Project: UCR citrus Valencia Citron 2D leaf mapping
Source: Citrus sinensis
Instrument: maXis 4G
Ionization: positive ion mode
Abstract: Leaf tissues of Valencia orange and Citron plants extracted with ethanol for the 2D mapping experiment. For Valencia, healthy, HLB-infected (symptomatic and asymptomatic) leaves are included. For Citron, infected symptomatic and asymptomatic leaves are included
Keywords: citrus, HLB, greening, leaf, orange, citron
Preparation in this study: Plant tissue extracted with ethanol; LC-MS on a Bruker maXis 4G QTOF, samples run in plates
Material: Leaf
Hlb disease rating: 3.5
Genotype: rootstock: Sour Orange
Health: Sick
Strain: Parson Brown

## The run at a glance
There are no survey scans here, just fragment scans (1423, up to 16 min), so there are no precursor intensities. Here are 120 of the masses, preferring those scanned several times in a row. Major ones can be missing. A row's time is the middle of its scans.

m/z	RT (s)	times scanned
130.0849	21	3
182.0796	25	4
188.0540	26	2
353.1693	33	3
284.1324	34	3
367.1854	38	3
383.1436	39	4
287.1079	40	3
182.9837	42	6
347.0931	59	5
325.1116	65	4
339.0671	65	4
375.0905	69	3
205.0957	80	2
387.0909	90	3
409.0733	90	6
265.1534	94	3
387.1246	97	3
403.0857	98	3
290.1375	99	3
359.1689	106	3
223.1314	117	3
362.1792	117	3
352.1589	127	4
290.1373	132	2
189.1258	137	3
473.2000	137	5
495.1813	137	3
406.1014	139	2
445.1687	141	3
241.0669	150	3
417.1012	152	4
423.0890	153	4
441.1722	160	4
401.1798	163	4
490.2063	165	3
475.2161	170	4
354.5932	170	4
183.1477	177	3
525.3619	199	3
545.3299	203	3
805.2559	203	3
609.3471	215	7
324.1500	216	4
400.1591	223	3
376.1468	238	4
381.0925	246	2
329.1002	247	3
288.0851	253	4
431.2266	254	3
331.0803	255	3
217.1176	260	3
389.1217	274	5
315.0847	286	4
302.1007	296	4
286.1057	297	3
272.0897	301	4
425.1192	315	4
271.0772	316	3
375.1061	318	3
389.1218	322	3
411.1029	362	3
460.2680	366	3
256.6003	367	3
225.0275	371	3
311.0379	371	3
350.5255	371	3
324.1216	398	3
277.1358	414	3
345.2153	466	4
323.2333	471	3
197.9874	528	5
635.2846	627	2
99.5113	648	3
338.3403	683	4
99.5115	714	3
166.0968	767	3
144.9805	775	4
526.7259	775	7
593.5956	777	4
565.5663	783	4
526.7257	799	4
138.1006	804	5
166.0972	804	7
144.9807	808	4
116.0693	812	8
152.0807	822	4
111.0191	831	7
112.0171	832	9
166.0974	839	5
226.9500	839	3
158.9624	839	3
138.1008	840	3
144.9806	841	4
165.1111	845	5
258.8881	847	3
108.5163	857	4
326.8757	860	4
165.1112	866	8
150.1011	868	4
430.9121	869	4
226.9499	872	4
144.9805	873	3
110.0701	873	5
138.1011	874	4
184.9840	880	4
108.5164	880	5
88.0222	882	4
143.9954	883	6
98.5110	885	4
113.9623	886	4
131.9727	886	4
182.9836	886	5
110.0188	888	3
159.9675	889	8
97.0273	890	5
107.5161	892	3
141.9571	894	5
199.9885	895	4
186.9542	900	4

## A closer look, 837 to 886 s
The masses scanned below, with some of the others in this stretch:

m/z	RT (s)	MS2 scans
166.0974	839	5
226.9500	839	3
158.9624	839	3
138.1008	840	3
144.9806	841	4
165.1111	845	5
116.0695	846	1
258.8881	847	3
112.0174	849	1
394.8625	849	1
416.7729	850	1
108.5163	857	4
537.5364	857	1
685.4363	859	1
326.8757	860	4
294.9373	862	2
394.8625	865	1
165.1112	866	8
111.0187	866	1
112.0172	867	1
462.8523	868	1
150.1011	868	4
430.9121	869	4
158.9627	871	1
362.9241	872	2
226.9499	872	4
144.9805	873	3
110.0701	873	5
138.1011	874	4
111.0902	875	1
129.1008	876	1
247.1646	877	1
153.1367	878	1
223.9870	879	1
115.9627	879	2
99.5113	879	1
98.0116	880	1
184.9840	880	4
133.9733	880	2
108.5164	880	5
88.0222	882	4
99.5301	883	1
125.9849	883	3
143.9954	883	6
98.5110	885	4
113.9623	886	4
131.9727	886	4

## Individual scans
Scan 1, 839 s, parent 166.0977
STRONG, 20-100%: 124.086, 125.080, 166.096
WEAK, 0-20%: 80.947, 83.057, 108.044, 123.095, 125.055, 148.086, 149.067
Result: Composition C8H12N3O+; not identified further. A better scan would help confirm this.

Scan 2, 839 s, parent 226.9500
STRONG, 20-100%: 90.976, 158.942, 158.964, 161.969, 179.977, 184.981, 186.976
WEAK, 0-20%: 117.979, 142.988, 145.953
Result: Reads as salt cluster ion. A better scan would help confirm this.

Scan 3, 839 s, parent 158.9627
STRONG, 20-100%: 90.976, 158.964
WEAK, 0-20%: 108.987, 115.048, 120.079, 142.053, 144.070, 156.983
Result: Reads as salt cluster ion. A better scan would help confirm this.

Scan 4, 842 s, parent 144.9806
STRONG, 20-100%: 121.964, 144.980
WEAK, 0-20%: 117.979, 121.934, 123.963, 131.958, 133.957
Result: Reads as inorganic or metal-containing ion.

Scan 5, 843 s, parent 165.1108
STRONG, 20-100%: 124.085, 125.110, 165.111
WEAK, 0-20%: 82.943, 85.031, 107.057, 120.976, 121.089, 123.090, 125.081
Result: Ion formula probably C6H14N4Na+. The call may need more than this one scan.

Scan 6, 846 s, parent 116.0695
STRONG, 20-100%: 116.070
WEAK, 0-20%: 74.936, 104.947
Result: Ion formula probably C5H10NO2+. A better scan would help confirm this.

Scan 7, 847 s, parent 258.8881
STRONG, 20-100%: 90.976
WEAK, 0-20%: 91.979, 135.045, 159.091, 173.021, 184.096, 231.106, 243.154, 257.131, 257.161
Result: Reads as salt cluster ion (CH5O4Cl2Na3K+). A better scan would help confirm this.

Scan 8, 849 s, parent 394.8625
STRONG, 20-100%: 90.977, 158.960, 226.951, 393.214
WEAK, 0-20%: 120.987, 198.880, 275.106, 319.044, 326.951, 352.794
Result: Reads as inorganic or metal-containing ion.

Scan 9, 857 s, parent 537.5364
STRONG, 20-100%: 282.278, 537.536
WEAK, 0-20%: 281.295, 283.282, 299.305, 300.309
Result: Tentatively N-[2-(hexadecanoylamino)ethyl]hexadecanamide, CCCCCCCCCCCCCCCC(=O)NCCNC(=O)CCCCCCCCCCCCCCC or a related isomer (C34H68N2O2, [M+H]+).
Peak formulas, by exact mass: 537.536: C34H69N2O2+ precursor; 299.305: C18H39N2O+; 282.278: C18H36NO+; 281.295: C18H37N2+

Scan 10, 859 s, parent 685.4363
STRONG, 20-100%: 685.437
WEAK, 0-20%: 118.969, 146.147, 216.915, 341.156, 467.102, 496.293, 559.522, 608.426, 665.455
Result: Composition C42H63NaO4P+; not identified further. This ion alone may not settle the call.

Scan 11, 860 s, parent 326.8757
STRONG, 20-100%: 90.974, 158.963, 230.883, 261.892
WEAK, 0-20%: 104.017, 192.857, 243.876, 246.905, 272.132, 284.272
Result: Reads as inorganic or metal-containing ion. A better scan would help confirm this.

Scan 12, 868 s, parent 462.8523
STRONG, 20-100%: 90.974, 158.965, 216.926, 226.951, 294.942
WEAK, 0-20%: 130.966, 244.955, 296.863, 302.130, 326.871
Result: Reads as inorganic or metal-containing ion. A better scan would help confirm this.

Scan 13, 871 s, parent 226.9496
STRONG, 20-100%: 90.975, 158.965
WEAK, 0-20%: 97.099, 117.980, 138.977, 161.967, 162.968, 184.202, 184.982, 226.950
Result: Reads as salt cluster ion.

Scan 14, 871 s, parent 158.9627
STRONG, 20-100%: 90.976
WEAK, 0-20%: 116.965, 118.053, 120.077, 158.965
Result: Reads as salt cluster ion. A better scan would help confirm this.

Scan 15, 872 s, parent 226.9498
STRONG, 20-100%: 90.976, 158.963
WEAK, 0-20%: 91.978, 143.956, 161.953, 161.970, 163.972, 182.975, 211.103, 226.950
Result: Reads as salt cluster ion. A better scan would help confirm this.

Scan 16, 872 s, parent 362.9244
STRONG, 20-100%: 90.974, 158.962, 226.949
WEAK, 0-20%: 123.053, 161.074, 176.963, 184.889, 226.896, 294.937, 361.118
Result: Reads as salt cluster ion.

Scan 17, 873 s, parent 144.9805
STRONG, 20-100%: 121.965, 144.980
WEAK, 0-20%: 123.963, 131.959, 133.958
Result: Reads as inorganic or metal-containing ion.

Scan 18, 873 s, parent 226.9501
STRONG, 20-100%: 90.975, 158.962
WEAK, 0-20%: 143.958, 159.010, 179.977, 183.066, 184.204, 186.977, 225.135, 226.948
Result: Reads as salt cluster ion. A better scan would help confirm this.

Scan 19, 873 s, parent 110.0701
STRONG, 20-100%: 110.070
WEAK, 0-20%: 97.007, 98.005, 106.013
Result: Ion C5H8N3+, likely [M+H]+ of C5H7N3; structure open.

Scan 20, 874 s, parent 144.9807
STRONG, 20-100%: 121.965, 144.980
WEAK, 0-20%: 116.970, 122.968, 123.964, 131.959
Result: Reads as inorganic or metal-containing ion. A better scan would help confirm this.

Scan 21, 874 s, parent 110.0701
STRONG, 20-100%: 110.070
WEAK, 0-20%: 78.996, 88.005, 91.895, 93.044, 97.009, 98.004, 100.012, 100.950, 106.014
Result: Composition C5H8N3+; not identified further. A better scan would help confirm this.

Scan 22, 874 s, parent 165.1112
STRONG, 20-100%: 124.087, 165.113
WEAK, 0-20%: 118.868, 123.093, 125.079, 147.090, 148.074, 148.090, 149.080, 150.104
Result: No confident match or formula.

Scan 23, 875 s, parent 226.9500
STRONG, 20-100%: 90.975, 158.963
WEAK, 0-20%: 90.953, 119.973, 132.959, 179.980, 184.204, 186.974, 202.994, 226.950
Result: Reads as salt cluster ion. A better scan would help confirm this.

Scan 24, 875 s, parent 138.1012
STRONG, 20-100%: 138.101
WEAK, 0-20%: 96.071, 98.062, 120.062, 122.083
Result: Composition C7H12N3+; not identified further. A better scan would help confirm this.

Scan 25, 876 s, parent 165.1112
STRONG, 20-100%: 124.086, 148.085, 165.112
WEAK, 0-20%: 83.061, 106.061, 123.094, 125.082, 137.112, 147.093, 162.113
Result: Ion formula probably C6H14N4Na+. The call may need more than this one scan.

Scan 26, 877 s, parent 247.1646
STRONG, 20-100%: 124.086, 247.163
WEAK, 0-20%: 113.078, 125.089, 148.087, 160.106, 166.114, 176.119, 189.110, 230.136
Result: Ion formula probably C12H19N6+. A better scan would help confirm this.
Peak formulas, by exact mass: 176.119: C10H14N3+; 148.087: C8H10N3+; 124.086: C6H10N3+

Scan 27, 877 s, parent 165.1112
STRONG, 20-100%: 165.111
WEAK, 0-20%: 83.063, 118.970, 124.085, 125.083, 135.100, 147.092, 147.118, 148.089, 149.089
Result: Ion formula probably C6H14N4Na+. The call may need more than this one scan.

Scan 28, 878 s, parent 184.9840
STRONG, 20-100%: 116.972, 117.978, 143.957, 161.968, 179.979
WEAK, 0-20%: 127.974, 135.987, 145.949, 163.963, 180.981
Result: Reads as inorganic or metal-containing ion.

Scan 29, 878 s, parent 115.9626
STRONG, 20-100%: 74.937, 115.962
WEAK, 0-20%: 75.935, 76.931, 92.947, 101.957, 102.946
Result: Reads as inorganic or metal-containing ion. A better scan would help confirm this.

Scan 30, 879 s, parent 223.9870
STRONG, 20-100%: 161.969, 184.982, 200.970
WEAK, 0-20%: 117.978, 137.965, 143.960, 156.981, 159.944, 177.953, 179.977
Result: Reads as inorganic or metal-containing ion. A better scan would help confirm this.

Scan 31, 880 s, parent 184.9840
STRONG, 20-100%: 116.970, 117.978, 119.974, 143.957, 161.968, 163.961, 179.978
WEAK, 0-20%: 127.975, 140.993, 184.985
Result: Reads as inorganic or metal-containing ion.

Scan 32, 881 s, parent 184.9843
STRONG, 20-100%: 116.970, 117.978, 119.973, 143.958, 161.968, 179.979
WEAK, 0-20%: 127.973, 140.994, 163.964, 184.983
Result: Reads as inorganic or metal-containing ion.

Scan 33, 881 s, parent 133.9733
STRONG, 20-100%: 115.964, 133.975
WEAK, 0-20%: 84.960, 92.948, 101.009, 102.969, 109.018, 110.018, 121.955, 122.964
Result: Reads as inorganic or metal-containing ion.

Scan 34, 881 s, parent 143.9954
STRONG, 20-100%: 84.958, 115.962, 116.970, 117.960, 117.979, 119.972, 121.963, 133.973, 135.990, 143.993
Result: Reads as inorganic or metal-containing ion.

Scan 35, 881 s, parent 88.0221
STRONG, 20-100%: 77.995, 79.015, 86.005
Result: Composition C3H6NS+; not identified further. A better scan would help confirm this.

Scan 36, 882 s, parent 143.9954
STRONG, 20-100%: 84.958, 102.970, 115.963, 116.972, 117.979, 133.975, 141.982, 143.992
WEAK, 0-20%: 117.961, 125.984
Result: Reads as inorganic or metal-containing ion.

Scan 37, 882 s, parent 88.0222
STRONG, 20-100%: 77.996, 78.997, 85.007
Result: Ion formula probably C3H6NS+. A better scan would help confirm this.

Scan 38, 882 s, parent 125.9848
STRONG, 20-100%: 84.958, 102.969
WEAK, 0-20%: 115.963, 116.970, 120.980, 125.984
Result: Reads as calcium adduct ion (CaC3H4NO2+).

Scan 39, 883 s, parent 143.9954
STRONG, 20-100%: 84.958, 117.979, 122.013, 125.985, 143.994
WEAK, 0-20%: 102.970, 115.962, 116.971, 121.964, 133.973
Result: Reads as inorganic or metal-containing ion.

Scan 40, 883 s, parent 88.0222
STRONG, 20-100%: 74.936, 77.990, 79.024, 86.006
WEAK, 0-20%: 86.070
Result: Composition C3H6NS+; not identified further. A better scan would help confirm this.

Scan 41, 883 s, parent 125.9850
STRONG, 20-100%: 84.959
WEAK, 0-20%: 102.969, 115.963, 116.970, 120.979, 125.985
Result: Reads as inorganic or metal-containing ion.

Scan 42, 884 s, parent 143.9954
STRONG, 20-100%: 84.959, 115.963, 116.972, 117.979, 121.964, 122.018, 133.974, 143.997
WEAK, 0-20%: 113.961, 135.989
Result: Reads as inorganic or metal-containing ion.

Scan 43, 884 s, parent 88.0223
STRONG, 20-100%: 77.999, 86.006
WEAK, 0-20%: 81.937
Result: Composition C3H6NS+; not identified further. A better scan would help confirm this.

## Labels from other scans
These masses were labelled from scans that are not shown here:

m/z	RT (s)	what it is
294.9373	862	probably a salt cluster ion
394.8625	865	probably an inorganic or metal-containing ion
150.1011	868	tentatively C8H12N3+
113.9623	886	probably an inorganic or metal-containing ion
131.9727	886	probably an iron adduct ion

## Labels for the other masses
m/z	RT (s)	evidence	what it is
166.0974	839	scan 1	probably C8H12N3O+
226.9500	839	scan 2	probably a salt cluster ion
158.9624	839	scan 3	probably a salt cluster ion
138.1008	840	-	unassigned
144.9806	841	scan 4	probably an inorganic or metal-containing ion
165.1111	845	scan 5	tentatively C6H14N4Na+
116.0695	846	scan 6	tentatively C5H10NO2+
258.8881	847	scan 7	probably a salt cluster ion
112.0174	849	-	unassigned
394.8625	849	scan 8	probably an inorganic or metal-containing ion
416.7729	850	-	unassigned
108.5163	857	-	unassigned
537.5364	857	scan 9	tentatively N-[2-(hexadecanoylamino)ethyl]hexadecanamide or an isomer, C34H68N2O2 [M+H]+, usually a lab contaminant
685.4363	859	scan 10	probably C42H63NaO4P+
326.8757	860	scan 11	probably an inorganic or metal-containing ion
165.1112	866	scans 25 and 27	tentatively C6H14N4Na+
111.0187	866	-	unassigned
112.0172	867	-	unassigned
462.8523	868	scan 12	probably an inorganic or metal-containing ion
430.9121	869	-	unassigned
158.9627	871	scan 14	probably a salt cluster ion
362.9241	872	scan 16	probably a salt cluster ion
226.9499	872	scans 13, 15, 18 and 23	probably a salt cluster ion
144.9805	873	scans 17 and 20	probably an inorganic or metal-containing ion
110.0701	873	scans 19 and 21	probably C5H7N3 [M+H]+
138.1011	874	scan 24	probably C7H12N3+
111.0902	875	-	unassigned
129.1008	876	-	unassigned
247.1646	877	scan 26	tentatively C12H19N6+
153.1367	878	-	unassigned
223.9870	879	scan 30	probably an inorganic or metal-containing ion
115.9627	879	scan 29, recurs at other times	probably an inorganic or metal-containing ion (perhaps background, or a peak's tail)
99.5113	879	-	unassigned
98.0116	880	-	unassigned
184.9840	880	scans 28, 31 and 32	probably an inorganic or metal-containing ion
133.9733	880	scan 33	probably an inorganic or metal-containing ion
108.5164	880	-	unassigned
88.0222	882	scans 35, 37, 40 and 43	probably C3H6NS+
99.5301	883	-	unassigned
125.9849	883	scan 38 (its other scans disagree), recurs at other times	probably a calcium adduct ion (perhaps background, or a peak's tail)
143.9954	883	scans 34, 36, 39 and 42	probably an inorganic or metal-containing ion
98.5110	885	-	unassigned